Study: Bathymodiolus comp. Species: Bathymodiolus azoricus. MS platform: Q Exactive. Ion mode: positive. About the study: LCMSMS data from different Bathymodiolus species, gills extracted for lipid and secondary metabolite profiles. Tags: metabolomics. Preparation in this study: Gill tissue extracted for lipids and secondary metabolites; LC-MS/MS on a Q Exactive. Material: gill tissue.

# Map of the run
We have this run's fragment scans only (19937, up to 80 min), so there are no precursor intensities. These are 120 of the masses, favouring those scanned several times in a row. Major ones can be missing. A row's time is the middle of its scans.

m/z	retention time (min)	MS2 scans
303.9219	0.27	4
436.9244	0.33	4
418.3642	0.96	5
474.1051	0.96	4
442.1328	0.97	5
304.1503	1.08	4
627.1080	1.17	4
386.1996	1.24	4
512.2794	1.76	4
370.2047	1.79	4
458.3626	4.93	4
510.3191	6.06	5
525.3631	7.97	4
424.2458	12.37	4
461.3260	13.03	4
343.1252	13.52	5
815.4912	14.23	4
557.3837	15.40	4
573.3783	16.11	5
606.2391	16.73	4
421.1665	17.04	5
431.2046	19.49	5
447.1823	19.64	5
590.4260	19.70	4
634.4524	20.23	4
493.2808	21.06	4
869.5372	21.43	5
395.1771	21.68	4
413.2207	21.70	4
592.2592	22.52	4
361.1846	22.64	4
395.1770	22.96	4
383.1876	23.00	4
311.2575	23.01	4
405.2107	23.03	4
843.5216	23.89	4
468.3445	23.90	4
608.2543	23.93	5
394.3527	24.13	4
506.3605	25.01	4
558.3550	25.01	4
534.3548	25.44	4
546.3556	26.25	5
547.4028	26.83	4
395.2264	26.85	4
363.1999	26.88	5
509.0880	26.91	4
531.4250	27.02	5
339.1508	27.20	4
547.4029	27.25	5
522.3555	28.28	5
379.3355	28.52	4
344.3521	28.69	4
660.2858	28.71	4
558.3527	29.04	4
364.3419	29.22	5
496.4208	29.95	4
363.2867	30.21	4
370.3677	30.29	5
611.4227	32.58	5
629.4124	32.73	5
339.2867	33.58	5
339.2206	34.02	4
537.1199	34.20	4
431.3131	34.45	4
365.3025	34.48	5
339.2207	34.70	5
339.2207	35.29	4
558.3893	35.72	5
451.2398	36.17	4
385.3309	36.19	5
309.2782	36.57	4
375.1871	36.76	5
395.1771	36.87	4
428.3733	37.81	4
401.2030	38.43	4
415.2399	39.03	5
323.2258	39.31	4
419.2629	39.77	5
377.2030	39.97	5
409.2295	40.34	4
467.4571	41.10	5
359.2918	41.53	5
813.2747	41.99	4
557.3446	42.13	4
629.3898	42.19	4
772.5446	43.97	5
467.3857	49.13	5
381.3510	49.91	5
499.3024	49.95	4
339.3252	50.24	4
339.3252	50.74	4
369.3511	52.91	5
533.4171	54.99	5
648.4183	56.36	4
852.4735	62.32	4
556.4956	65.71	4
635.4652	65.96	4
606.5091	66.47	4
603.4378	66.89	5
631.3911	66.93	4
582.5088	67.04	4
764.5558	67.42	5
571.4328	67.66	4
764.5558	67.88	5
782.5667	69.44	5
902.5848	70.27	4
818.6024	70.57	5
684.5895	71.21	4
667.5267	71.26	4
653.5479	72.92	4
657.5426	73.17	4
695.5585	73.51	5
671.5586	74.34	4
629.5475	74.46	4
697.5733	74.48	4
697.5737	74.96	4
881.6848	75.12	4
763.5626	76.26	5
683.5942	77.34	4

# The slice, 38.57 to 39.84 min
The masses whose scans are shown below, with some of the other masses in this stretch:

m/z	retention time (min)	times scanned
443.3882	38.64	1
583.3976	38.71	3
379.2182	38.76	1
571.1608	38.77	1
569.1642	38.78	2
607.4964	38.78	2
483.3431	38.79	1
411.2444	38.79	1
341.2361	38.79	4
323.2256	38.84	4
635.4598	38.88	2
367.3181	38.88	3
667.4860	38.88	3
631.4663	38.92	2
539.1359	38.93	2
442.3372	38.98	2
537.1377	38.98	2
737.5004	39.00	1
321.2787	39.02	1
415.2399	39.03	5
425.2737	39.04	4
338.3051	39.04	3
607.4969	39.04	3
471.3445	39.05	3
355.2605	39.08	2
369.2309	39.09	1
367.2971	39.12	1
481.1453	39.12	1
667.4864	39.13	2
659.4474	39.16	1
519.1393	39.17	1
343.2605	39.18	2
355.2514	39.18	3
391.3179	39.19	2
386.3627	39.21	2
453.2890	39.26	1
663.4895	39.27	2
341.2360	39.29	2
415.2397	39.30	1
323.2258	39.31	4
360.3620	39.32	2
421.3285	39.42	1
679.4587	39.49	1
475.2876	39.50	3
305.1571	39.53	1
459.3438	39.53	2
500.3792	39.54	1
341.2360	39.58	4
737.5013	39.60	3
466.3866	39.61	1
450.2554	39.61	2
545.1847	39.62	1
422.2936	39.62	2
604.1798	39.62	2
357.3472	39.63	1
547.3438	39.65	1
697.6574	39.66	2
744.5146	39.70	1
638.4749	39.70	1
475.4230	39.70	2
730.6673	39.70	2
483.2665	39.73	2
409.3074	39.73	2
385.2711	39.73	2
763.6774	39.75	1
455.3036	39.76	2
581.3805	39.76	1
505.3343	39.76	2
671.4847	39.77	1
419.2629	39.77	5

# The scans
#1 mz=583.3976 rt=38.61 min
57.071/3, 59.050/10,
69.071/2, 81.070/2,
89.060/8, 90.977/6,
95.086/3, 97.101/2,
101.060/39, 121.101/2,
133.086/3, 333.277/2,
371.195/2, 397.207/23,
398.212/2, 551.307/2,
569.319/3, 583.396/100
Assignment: Low-mass fragments fit 101.060 C5H9O2+, 97.101 C7H13+, 95.086 C7H11+, 89.060 C4H9O2+, 69.071 C5H9+, 59.050 C3H7O+, 57.071 C4H9+.

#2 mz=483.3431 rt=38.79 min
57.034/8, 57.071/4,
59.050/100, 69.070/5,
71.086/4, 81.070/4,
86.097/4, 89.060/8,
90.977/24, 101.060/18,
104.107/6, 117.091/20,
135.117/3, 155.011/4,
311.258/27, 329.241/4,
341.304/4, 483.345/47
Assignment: Tentative composition C29H48NaO4+. The call may need more than this one scan.
Annotated peaks:
57.034 C3H5O+
57.071 C4H9+
59.050 C3H7O+
69.070 C5H9+
101.060 C5H9O2+
117.091 C6H13O2+
311.258 C19H35O3+ (loss of C10H13NaO)
483.345 precursor

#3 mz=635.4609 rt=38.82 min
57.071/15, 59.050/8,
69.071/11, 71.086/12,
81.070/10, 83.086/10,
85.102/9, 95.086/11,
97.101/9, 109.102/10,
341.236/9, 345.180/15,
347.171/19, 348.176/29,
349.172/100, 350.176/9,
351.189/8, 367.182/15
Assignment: Low-mass fragments fit 109.102 C8H13+, 97.101 C7H13+, 95.086 C7H11+, 85.102 C6H13+, 83.086 C6H11+, 81.070 C6H9+, 71.086 C5H11+, 69.071 C5H9+, 59.050 C3H7O+.

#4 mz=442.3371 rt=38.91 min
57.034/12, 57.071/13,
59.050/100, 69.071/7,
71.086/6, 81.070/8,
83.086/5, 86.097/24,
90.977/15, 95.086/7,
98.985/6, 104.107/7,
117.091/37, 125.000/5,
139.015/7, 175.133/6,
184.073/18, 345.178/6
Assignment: Composition C21H48NO8+; not identified further. Class: Organooxygen compounds.
Annotated peaks:
57.034 C3H5O+
57.071 C4H9+
59.050 C3H7O+
69.071 C5H9+
71.086 C5H11+
81.070 C6H9+
83.086 C6H11+
95.086 C7H11+
117.091 C6H13O2+
175.133 C9H19O3+

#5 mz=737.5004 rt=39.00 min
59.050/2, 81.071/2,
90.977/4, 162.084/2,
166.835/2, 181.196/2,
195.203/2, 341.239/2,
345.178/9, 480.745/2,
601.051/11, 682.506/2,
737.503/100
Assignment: Low-mass fragments fit 81.071 C6H9+, 59.050 C3H7O+.

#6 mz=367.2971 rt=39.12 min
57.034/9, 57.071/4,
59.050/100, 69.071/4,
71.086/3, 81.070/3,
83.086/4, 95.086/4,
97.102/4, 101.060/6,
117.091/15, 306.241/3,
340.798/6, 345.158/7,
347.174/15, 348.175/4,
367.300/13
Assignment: Low-mass fragments fit 117.091 C6H13O2+, 101.060 C5H9O2+, 57.034 C3H5O+.

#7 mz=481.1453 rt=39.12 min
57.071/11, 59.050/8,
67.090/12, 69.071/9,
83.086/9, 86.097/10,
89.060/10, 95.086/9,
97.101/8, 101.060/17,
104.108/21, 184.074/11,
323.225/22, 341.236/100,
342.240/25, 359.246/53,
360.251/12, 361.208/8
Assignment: Low-mass fragments fit 104.108 C5H14NO+, 101.060 C5H9O2+, 97.101 C7H13+, 95.086 C7H11+, 89.060 C4H9O2+, 86.097 C5H12N+, 83.086 C6H11+, 69.071 C5H9+, 59.050 C3H7O+.

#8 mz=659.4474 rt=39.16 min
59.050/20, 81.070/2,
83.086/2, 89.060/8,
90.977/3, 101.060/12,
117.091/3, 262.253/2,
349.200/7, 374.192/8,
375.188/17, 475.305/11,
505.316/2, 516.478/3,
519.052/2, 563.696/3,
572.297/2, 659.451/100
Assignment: Low-mass fragments fit 117.091 C6H13O2+, 101.060 C5H9O2+, 89.060 C4H9O2+, 83.086 C6H11+, 81.070 C6H9+.

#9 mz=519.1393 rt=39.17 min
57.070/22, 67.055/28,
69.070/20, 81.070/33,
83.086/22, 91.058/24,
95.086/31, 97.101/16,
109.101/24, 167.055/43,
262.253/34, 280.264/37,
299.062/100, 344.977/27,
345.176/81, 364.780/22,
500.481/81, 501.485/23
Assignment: Likely metal adduct ion.

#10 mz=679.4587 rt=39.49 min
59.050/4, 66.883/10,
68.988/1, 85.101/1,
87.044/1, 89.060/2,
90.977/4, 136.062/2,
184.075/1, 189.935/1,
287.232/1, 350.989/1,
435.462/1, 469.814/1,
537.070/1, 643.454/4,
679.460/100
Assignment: Tentative composition C33H68NaO12+. Another ion of the same compound would help confirm this.

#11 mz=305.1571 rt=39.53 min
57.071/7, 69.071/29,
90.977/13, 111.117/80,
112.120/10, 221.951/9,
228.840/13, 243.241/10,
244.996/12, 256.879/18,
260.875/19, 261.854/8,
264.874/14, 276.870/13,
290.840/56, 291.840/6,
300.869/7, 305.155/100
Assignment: Low-mass fragments fit 111.117 C8H15+, 69.071 C5H9+, 57.071 C4H9+.

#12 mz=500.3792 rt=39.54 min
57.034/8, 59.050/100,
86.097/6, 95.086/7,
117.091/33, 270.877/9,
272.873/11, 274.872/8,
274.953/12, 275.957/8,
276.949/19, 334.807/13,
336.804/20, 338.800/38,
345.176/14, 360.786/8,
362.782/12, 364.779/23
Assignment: [M+NH4]+ of C24H50O9: PPG (8), CC(O)COC(C)COC(C)COC(C)COC(C)COC(C)COC(C)COC(C)CO, or an isomer much like it. Some main peaks are unassigned, so the spectrum may be mixed.

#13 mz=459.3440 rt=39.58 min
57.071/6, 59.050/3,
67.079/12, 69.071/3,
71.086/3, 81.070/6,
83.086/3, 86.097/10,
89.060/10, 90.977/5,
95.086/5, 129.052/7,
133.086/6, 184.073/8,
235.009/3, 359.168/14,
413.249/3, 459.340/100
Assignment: Low-mass fragments fit 133.086 C6H13O3+, 95.086 C7H11+, 89.060 C4H9O2+, 86.097 C5H12N+, 83.086 C6H11+, 81.070 C6H9+, 71.086 C5H11+, 69.071 C5H9+, 59.050 C3H7O+, 57.071 C4H9+.

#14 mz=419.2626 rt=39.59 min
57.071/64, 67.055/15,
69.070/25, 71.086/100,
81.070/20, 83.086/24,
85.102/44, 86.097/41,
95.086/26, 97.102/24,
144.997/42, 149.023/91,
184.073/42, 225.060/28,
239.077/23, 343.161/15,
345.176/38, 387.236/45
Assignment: Low-mass fragments fit 97.102 C7H13+, 95.086 C7H11+, 86.097 C5H12N+, 85.102 C6H13+, 83.086 C6H11+, 81.070 C6H9+, 71.086 C5H11+, 69.070 C5H9+, 67.055 C5H7+, 57.071 C4H9+.

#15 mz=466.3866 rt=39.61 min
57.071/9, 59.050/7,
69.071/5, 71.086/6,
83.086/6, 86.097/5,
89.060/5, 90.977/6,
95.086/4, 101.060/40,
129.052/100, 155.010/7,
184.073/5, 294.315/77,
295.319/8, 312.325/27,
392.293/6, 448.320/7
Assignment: Low-mass fragments fit 101.060 C5H9O2+, 86.097 C5H12N+, 83.086 C6H11+, 71.086 C5H11+, 59.050 C3H7O+, 57.071 C4H9+.

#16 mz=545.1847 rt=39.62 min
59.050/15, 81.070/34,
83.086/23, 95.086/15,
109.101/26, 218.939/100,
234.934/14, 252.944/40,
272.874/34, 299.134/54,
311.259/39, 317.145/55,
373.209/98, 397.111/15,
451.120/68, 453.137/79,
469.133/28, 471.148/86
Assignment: Low-mass fragments fit 109.101 C8H13+, 95.086 C7H11+, 83.086 C6H11+, 81.070 C6H9+, 59.050 C3H7O+.

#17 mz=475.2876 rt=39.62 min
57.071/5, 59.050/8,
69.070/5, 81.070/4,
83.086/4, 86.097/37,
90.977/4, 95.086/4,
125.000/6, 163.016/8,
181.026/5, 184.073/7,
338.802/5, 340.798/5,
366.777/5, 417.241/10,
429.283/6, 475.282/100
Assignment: Mass differences fit CH2O2 to 429.283. Low-mass fragments fit 95.086 C7H11+, 86.097 C5H12N+, 83.086 C6H11+, 81.070 C6H9+, 69.070 C5H9+, 57.071 C4H9+.

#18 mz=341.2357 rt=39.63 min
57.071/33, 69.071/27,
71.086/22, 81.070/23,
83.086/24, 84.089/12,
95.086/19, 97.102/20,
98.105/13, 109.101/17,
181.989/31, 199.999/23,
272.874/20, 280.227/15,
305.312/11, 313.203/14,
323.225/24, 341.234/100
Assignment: Mass differences fit H2O to 323.225. Low-mass fragments fit 109.101 C8H13+, 97.102 C7H13+, 95.086 C7H11+, 83.086 C6H11+, 81.070 C6H9+, 71.086 C5H11+, 69.071 C5H9+.

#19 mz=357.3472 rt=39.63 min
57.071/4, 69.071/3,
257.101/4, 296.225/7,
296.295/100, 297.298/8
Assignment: Tentative composition C21H45N2O2+.
Possible structures for C21H44N2O2 [M+H]+ (probability):
3-(hexadecanoylamino)-N,N-dimethylpropan-1-amine oxide, CCCCCCCCCCCCCCCC(=O)NCCC[N+](C)(C)[O-]: 0.25
not listed: 0.75
Annotated peaks:
296.295 C19H38NO+ (loss of C2H7NO)

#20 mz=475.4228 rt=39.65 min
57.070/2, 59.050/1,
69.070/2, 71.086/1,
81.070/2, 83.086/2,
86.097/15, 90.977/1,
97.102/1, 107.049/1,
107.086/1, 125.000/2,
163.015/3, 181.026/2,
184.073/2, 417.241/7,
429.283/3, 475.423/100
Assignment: Likely formula C28H56N2O2 ([M+Na]+, ion C28H56N2NaO2+). Class: Fatty Acyls. Another ion of the same compound would help confirm this.
Annotated peaks:
57.070 C4H9+
59.050 C3H7O+
69.070 C5H9+
71.086 C5H11+
81.070 C6H9+
83.086 C6H11+
86.097 C5H12N+
97.102 C7H13+
107.049 C7H7O+
107.086 C8H11+
475.423 precursor

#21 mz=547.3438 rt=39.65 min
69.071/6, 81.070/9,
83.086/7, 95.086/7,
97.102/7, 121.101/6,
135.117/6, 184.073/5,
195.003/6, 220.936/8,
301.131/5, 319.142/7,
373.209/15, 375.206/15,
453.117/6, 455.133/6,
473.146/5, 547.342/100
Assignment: Low-mass fragments fit 135.117 C10H15+, 121.101 C9H13+, 97.102 C7H13+, 95.086 C7H11+, 83.086 C6H11+, 81.070 C6H9+, 69.071 C5H9+.

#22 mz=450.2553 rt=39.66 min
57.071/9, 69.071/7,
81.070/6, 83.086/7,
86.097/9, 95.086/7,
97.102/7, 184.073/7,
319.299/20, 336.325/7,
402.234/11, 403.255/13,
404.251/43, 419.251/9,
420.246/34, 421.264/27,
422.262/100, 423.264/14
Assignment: Mass differences fit CO to 422.262, CH2O to 420.246, CH2O2 to 404.251. Low-mass fragments fit 97.102 C7H13+, 95.086 C7H11+, 86.097 C5H12N+, 83.086 C6H11+, 81.070 C6H9+, 69.071 C5H9+, 57.071 C4H9+.

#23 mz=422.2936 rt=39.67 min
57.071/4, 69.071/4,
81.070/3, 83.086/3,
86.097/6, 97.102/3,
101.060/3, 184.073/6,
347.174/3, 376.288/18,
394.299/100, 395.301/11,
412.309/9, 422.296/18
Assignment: Mass differences fit CO to 394.299. Candidate ion formulas, none certain: C21H44NO5S+ 0.67. Top candidate: [M+H]+ of C21H43NO5S. If C21H44NO5S+: assigned ions: 394.299 C20H44NO4S+, 376.288 C20H42NO3S+, 86.097 C5H12N+, 69.071 C5H9+, 57.071 C4H9+.

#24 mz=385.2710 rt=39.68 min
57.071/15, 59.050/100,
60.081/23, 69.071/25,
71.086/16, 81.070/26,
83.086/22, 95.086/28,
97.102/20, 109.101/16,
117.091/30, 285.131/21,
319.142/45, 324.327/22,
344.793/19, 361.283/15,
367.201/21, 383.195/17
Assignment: Low-mass fragments fit 117.091 C6H13O2+, 109.101 C8H13+, 97.102 C7H13+, 95.086 C7H11+, 83.086 C6H11+, 81.070 C6H9+, 71.086 C5H11+, 69.071 C5H9+, 60.081 C3H10N+.

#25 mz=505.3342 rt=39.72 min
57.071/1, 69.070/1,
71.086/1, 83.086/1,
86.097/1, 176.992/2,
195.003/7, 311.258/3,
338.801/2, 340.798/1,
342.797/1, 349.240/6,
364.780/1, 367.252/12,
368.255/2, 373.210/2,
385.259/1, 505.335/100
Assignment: Low-mass fragments fit 86.097 C5H12N+, 83.086 C6H11+, 71.086 C5H11+, 69.070 C5H9+.

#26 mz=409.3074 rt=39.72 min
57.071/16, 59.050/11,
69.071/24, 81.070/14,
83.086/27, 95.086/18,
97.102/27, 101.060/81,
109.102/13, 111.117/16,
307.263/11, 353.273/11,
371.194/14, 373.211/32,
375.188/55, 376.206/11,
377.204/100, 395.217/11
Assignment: Low-mass fragments fit 111.117 C8H15+, 109.102 C8H13+, 101.060 C5H9O2+, 97.102 C7H13+, 95.086 C7H11+, 83.086 C6H11+, 81.070 C6H9+, 69.071 C5H9+.

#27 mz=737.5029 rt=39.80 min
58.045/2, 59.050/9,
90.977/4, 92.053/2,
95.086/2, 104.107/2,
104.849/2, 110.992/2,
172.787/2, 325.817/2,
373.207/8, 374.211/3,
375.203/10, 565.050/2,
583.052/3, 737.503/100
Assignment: Low-mass fragments fit 104.107 C5H14NO+, 95.086 C7H11+, 59.050 C3H7O+.

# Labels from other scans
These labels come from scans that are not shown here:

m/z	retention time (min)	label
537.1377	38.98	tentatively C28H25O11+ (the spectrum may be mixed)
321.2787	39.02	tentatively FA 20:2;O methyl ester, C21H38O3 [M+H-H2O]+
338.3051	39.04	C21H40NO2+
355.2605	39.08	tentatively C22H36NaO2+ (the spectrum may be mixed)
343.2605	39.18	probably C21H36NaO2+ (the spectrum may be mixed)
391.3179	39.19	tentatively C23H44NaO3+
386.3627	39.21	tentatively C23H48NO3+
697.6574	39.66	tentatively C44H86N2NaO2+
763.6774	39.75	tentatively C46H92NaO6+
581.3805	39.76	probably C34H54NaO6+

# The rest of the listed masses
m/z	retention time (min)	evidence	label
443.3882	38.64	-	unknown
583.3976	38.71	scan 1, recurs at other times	unknown (perhaps background, or a peak's tail)
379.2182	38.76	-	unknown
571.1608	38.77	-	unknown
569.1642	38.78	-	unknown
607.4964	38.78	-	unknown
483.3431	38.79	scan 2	tentatively C29H48NaO4+
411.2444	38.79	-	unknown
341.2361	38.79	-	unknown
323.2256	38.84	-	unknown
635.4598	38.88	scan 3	unknown
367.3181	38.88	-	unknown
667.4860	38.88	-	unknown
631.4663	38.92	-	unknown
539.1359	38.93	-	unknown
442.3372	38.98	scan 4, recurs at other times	C21H48NO8+ (perhaps background, or a peak's tail)
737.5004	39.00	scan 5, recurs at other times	unknown (perhaps background, or a peak's tail)
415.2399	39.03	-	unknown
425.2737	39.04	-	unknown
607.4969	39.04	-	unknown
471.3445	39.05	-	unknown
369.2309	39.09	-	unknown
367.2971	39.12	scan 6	unknown
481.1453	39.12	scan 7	unknown
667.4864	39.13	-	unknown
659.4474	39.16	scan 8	unknown
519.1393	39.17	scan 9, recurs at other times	probably a metal adduct ion (perhaps background, or a peak's tail)
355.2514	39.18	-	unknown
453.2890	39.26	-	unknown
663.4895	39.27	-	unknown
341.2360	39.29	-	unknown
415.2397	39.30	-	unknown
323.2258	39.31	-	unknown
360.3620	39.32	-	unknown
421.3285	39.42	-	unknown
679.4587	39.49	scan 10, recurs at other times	tentatively C33H68NaO12+ (perhaps background, or a peak's tail)
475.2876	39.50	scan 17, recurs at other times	unknown (perhaps background, or a peak's tail)
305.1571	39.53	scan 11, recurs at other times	unknown (perhaps background, or a peak's tail)
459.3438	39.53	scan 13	unknown
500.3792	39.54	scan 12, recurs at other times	likely PPG (8) or an isomer, C24H50O9 [M+NH4]+ (the spectrum may be mixed), usually a lab contaminant (perhaps background, or a peak's tail)
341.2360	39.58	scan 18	unknown
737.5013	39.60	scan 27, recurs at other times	unknown (perhaps background, or a peak's tail)
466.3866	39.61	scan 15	unknown
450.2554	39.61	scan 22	unknown
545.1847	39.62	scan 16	unknown
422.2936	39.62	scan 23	unknown
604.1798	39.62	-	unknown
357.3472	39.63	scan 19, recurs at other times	tentatively C21H45N2O2+ (perhaps background, or a peak's tail)
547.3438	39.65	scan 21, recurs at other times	unknown (perhaps background, or a peak's tail)
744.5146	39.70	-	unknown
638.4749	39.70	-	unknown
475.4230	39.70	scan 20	probably C28H56N2O2 [M+Na]+
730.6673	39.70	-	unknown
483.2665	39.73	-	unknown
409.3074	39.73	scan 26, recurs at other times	unknown (perhaps background, or a peak's tail)
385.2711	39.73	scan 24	unknown
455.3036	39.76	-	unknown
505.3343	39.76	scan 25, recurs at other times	unknown (perhaps background, or a peak's tail)
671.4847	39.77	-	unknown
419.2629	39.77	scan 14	unknown